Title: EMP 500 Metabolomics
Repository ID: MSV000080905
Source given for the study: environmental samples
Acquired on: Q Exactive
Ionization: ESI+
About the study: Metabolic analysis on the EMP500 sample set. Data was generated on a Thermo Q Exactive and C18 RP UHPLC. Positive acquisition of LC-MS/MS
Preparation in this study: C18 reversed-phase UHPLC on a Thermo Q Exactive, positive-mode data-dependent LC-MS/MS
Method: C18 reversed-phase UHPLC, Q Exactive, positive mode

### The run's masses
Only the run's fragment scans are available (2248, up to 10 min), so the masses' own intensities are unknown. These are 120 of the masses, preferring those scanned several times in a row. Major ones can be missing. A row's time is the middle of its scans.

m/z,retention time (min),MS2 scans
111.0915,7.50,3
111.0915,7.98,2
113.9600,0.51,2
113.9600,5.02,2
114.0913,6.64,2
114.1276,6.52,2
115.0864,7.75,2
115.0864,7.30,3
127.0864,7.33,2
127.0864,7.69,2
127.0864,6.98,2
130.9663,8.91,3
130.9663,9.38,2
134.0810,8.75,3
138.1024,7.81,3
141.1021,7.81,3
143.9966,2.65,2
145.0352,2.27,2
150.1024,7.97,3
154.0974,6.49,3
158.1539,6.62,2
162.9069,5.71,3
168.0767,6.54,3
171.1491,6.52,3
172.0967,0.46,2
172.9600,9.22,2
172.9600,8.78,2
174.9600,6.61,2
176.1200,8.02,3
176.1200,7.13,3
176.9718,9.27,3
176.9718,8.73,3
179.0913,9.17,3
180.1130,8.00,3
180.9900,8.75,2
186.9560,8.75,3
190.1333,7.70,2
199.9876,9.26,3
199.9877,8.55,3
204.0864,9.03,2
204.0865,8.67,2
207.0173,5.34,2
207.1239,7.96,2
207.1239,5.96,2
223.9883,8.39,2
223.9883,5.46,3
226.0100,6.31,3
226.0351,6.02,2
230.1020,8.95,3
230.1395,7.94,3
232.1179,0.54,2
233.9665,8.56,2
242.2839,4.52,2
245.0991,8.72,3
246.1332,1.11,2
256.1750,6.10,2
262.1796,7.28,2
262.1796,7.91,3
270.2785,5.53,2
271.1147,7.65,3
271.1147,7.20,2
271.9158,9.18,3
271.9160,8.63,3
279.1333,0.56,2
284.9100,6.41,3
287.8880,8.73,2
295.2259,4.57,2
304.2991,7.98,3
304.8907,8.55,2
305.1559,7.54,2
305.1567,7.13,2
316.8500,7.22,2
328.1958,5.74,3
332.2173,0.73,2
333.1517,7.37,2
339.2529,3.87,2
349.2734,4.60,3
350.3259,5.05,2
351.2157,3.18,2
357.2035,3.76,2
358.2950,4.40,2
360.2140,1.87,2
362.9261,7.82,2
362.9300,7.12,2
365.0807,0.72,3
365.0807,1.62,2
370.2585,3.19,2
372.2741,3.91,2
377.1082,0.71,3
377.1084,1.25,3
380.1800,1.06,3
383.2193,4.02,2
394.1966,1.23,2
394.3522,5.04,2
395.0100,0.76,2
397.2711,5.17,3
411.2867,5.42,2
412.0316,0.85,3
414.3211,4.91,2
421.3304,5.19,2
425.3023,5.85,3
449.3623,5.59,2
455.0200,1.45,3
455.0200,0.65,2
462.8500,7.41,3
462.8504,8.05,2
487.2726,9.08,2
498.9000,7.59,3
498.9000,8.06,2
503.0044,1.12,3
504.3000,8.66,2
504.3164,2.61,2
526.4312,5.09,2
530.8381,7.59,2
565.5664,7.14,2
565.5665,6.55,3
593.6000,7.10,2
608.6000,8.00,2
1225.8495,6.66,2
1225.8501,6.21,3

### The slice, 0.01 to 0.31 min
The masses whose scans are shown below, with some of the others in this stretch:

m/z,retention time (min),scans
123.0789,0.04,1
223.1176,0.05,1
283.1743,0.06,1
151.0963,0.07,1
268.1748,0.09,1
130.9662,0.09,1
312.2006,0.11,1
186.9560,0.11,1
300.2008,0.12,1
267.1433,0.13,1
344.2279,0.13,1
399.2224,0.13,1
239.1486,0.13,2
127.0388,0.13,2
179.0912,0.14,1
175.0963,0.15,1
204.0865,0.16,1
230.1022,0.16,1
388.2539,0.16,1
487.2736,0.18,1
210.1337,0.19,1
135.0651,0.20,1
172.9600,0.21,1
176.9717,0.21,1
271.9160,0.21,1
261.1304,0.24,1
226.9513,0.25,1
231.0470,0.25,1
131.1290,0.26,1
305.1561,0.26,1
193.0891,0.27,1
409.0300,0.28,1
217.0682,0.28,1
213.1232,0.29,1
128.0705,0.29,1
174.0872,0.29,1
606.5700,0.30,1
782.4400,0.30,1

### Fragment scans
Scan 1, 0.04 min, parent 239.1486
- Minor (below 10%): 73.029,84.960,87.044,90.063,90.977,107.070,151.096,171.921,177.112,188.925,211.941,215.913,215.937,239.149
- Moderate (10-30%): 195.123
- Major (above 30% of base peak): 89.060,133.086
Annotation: Ion formula C10H23O6+; adduct and structure open. (p = 1.00). Class: Organooxygen compounds. May be an in-source fragment.
Assigned peaks:
  89.060: C4H9O2+
  133.086: C6H13O3+
  151.096: C6H15O4+
  177.112: C8H17O4+
  195.123: C8H19O5+
  239.149: C10H23O6+ precursor

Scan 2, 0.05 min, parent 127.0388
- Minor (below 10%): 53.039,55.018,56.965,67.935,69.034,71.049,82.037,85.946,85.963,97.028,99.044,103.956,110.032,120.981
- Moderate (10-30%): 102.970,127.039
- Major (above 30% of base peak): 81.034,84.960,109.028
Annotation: Ion formula C6H7O3+; adduct and structure open. (p = 1.00).
Assigned peaks:
  69.034: C4H5O+
  81.034: C5H5O+
  109.028: C6H5O2+
  127.039: C6H7O3+ precursor

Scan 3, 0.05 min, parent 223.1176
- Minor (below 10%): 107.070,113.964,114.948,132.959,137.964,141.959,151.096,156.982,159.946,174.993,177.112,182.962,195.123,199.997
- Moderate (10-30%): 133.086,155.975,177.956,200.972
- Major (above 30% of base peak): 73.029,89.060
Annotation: C9H19O6+; most likely C9H18O6 as [M+H]+. No structure assigned. (p = 0.93). Class: Carboxylic acids and derivatives.
Assigned peaks:
  73.029: C3H5O2+
  89.060: C4H9O2+
  133.086: C6H13O3+
  195.123: C8H19O5+
Possible structures for C9H18O6 [M+H]+ (probability):
  2-[2-[2-(2-hydroxyethoxy)ethoxy]ethoxy]ethyl formate, O=COCCOCCOCCOCCO: 62%
  other: 38%

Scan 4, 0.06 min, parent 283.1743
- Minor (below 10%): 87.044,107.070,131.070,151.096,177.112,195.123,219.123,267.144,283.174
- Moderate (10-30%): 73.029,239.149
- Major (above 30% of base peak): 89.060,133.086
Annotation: [M+H]+ of Hexaethylene glycol (C12H26O7); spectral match. OCCOCCOCCOCCOCCOCCO. Class: Organic oxygen compounds / Organooxygen compounds.
Assigned peaks:
  87.044: C4H7O2+
  89.060: C4H9O2+ (*CCOCCO)
  133.086: C6H13O3+ (*CCOCCOCCO)
  151.096: C6H15O4+ (*OCCOCCOCCO)
  177.112: C8H17O4+ (*CCOCCOCCOCCO)
  195.123: C8H19O5+ (*OCCOCCOCCOCCO)
  239.149: C10H23O6+
  283.174: C12H27O7+ precursor

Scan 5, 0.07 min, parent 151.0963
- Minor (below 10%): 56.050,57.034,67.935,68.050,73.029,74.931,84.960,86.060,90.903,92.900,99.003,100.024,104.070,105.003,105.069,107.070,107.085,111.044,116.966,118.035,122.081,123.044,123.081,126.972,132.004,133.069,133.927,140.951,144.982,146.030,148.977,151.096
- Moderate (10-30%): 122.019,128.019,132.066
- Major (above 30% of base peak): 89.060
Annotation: C6H15O4+; most likely C6H14O4 as [M+H]+. No structure assigned. (p = 0.96).
Assigned peaks:
  57.034: C3H5O+
  89.060: C4H9O2+
  151.096: C6H15O4+ precursor
Possible structures for C6H14O4 [M+H]+ (probability):
  Triethylene glycol, OCCOCCOCCO: 56%
  other: 44%

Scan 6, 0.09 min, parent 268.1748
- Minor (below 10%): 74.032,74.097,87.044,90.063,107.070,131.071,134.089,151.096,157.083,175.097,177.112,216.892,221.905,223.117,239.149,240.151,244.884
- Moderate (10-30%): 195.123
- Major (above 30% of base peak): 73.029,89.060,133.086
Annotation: C11H26NO6+; most likely C11H22O6 as [M+NH4]+. No structure assigned. (p = 0.99).
Assigned peaks:
  73.029: C3H5O2+
  89.060: C4H9O2+
  133.086: C6H13O3+
  177.112: C8H17O4+
  195.123: C8H19O5+
  239.149: C10H23O6+
Possible structures for C11H22O6 [M+NH4]+ (probability):
  CCOCCOCCOCCOCCOC=O (in silico): 10%
  3-[2-[2-[2-(2-hydroxyethoxy)ethoxy]ethoxy]ethoxy]propanal, O=CCCOCCOCCOCCOCCO: 9%
  2-[2-[2-[2-(oxiran-2-ylmethoxy)ethoxy]ethoxy]ethoxy]ethanol, OCCOCCOCCOCCOCC1CO1: 4%
  other: 77%

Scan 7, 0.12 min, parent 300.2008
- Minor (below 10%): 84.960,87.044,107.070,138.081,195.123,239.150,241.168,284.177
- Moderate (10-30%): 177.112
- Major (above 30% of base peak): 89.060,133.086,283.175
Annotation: Best structure, with high confidence: Hexaethylene glycol, OCCOCCOCCOCCOCCOCCO (C12H26O7, [M+NH4]+). (p = 0.95). Class: Organooxygen compounds.
Assigned peaks:
  87.044: C4H7O2+
  89.060: C4H9O2+ (*CCOCCO)
  133.086: C6H13O3+ (*CCOCCOCCO)
  283.175: C12H27O7+
Possible structures for C12H26O7 [M+NH4]+ (probability):
  Hexaethylene glycol, OCCOCCOCCOCCOCCOCCO: 95%
  other: 5%

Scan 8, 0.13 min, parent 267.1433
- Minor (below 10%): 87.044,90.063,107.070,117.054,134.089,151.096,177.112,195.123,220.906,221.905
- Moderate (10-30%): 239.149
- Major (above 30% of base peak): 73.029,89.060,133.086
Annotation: C11H23O7+; most likely C11H22O7 as [M+H]+. No structure assigned. (p = 0.99). Class: Carboxylic acids and derivatives.
Assigned peaks:
  73.029: C3H5O2+
  89.060: C4H9O2+
  133.086: C6H13O3+
  177.112: C8H17O4+
  195.123: C8H19O5+
  239.149: C10H23O6+
Possible structures for C11H22O7 [M+H]+ (probability):
  O=COCCOCCOCCOCCOCCO (in silico): 22%
  other: 78%

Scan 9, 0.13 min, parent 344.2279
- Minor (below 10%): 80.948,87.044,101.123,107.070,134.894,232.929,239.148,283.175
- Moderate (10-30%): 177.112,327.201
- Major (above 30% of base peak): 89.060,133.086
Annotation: Best structure, with high confidence: heptaethylene glycol, OCCOCCOCCOCCOCCOCCOCCO (C14H30O8, [M+NH4]+). (p = 0.96). Class: Organooxygen compounds.
Assigned peaks:
  87.044: C4H7O2+
  89.060: C4H9O2+ (*CCOCCO)
  133.086: C6H13O3+ (*CCOCCOCCO)
  177.112: C8H17O4+ (*CCOCCOCCOCCO)
  327.201: C14H31O8+
Possible structures for C14H30O8 [M+NH4]+ (probability):
  heptaethylene glycol, OCCOCCOCCOCCOCCOCCOCCO: 96%
  other: 4%

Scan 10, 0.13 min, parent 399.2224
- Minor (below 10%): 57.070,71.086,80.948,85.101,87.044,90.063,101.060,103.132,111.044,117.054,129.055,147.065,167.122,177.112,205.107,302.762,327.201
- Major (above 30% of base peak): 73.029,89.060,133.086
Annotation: C17H35O10+; most likely C17H34O10 as [M+H]+. No structure assigned. (p = 0.93).
Assigned peaks:
  71.086: C5H11+
  73.029: C3H5O2+
  87.044: C4H7O2+
  89.060: C4H9O2+
  133.086: C6H13O3+
  177.112: C8H17O4+
  327.201: C14H31O8+
Possible structures for C17H34O10 [M+H]+ (probability):
  O=COCCOCCOCCOCCOCCOCCOCCOCCO (in silico): 17%
  O=C(O)CCOCCOCCOCCOCCOCCOCCOCCO: 15%
  other: 68%

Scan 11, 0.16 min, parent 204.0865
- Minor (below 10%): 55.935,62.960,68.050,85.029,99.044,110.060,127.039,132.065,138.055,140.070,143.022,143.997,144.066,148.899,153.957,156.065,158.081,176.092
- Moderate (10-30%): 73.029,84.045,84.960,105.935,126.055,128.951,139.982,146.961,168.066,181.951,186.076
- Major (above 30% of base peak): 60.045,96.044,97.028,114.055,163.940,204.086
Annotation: Ion formula C8H14NO5+; adduct and structure open. (p = 0.99).
Assigned peaks:
  60.045: C2H6NO+
  68.050: C4H6N+
  73.029: C3H5O2+
  84.045: C4H6NO+
  85.029: C4H5O2+
  96.044: C5H6NO+
  97.028: C5H5O2+
  99.044: C5H7O2+
  110.060: C6H8NO+
  114.055: C5H8NO2+
  126.055: C6H8NO2+
  127.039: C6H7O3+
  132.065: C5H10NO3+
  138.055: C7H8NO2+
  140.070: C7H10NO2+
  144.066: C6H10NO3+
  158.081: C7H12NO3+
  168.066: C8H10NO3+
  186.076: C8H12NO4+
  204.086: C8H14NO5+ precursor
Possible structures (probability):
  CC(=O)NC1C(O)C(O)OC(CO)C1O as [M+H-H2O]+: 7%
  CC(=O)NC1C(O)C2COC(O2)C1O as [M+H]+: 6%
  other: 87%

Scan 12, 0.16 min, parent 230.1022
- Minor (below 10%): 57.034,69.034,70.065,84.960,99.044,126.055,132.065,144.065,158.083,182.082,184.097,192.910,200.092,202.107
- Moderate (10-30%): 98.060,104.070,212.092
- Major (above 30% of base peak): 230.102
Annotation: Ion formula C10H16NO5+; adduct and structure open. (p = 0.99).
Assigned peaks:
  57.034: C3H5O+
  69.034: C4H5O+
  70.065: C4H8N+
  98.060: C5H8NO+
  99.044: C5H7O2+
  104.070: C4H10NO2+
  126.055: C6H8NO2+
  132.065: C5H10NO3+
  144.065: C6H10NO3+
  182.082: C9H12NO3+
  184.097: C9H14NO3+
  200.092: C9H14NO4+
  202.107: C9H16NO4+
  212.092: C10H14NO4+
  230.102: C10H16NO5+ precursor

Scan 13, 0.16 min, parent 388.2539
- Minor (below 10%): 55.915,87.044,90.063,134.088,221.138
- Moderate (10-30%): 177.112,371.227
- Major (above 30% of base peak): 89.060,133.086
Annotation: Best structure, with high confidence: Octaethylene glycol, OCCOCCOCCOCCOCCOCCOCCOCCO (C16H34O9, [M+NH4]+). (p = 0.91). Class: Organooxygen compounds.
Assigned peaks:
  89.060: C4H9O2+ (*CCOCCO)
  133.086: C6H13O3+ (*CCOCCOCCO)
  177.112: C8H17O4+ (*CCOCCOCCOCCO)
  371.227: C16H35O9+
Possible structures for C16H34O9 [M+NH4]+ (probability):
  Octaethylene glycol, OCCOCCOCCOCCOCCOCCOCCOCCO: 91%
  other: 9%

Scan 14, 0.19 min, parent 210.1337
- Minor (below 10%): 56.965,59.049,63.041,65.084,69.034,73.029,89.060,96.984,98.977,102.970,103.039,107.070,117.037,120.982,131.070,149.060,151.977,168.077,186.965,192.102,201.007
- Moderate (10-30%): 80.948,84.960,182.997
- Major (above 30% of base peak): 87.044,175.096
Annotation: C8H20NO5+; most likely C8H16O5 as [M+NH4]+. No structure assigned. (p = 0.98).
Assigned peaks:
  73.029: C3H5O2+
  87.044: C4H7O2+
  89.060: C4H9O2+
  107.070: C4H11O3+
  175.096: C8H15O4+
Possible structures for C8H16O5 [M+NH4]+ (probability):
  2-[2-[2-(2-hydroxyethoxy)ethoxy]ethoxy]acetaldehyde, O=CCOCCOCCOCCO: 9%
  2-(2-hydroxyethoxy)ethyl 4-hydroxybutanoate, O=C(CCCO)OCCOCCO: 9%
  other: 82%

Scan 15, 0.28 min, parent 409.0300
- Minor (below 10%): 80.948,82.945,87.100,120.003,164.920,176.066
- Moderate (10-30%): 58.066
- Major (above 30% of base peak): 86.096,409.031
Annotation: Low-mass fragments fit 86.096 C5H12N+, 58.066 C3H8N+. Often a marker: 86.096 (leucine or isoleucine immonium); isomers are possible.

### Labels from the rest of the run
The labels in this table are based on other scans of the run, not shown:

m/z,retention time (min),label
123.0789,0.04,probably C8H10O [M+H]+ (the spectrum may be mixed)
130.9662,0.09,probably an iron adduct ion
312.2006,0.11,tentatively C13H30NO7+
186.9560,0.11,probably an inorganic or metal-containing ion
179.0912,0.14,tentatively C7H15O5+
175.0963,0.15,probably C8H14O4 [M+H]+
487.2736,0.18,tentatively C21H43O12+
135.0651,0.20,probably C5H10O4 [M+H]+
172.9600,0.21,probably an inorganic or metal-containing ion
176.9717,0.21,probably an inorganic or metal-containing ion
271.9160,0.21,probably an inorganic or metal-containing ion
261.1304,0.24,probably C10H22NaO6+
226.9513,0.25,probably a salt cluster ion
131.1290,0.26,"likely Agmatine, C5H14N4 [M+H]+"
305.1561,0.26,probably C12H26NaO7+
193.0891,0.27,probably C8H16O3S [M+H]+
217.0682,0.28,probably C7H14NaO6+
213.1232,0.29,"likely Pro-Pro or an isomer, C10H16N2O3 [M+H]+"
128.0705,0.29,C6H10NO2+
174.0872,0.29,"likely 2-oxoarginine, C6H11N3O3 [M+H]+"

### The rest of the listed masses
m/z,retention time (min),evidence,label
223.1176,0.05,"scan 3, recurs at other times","probably C9H18O6 [M+H]+ (perhaps background, or a peak's tail)"
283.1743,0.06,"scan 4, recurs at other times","putatively Hexaethylene glycol, C12H26O7 [M+H]+, usually a lab contaminant (perhaps background, or a peak's tail)"
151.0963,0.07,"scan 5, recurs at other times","probably C6H14O4 [M+H]+ (perhaps background, or a peak's tail)"
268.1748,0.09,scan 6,probably C11H22O6 [M+NH4]+
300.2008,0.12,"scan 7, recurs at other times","Hexaethylene glycol, C12H26O7 [M+NH4]+, usually a lab contaminant (perhaps background, or a peak's tail)"
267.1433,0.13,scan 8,probably C11H22O7 [M+H]+
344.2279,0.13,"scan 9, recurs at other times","heptaethylene glycol, C14H30O8 [M+NH4]+, usually a lab contaminant (perhaps background, or a peak's tail)"
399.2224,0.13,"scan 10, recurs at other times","probably C17H34O10 [M+H]+ (perhaps background, or a peak's tail)"
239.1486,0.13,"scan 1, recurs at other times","C10H23O6+ (perhaps background, or a peak's tail)"
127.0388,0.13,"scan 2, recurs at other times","C6H7O3+ (perhaps background, or a peak's tail)"
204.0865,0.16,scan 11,C8H14NO5+
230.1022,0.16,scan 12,C10H16NO5+
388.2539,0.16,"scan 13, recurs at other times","Octaethylene glycol, C16H34O9 [M+NH4]+, usually a lab contaminant (perhaps background, or a peak's tail)"
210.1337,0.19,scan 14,probably C8H16O5 [M+NH4]+
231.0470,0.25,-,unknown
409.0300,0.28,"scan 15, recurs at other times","unknown (perhaps background, or a peak's tail)"
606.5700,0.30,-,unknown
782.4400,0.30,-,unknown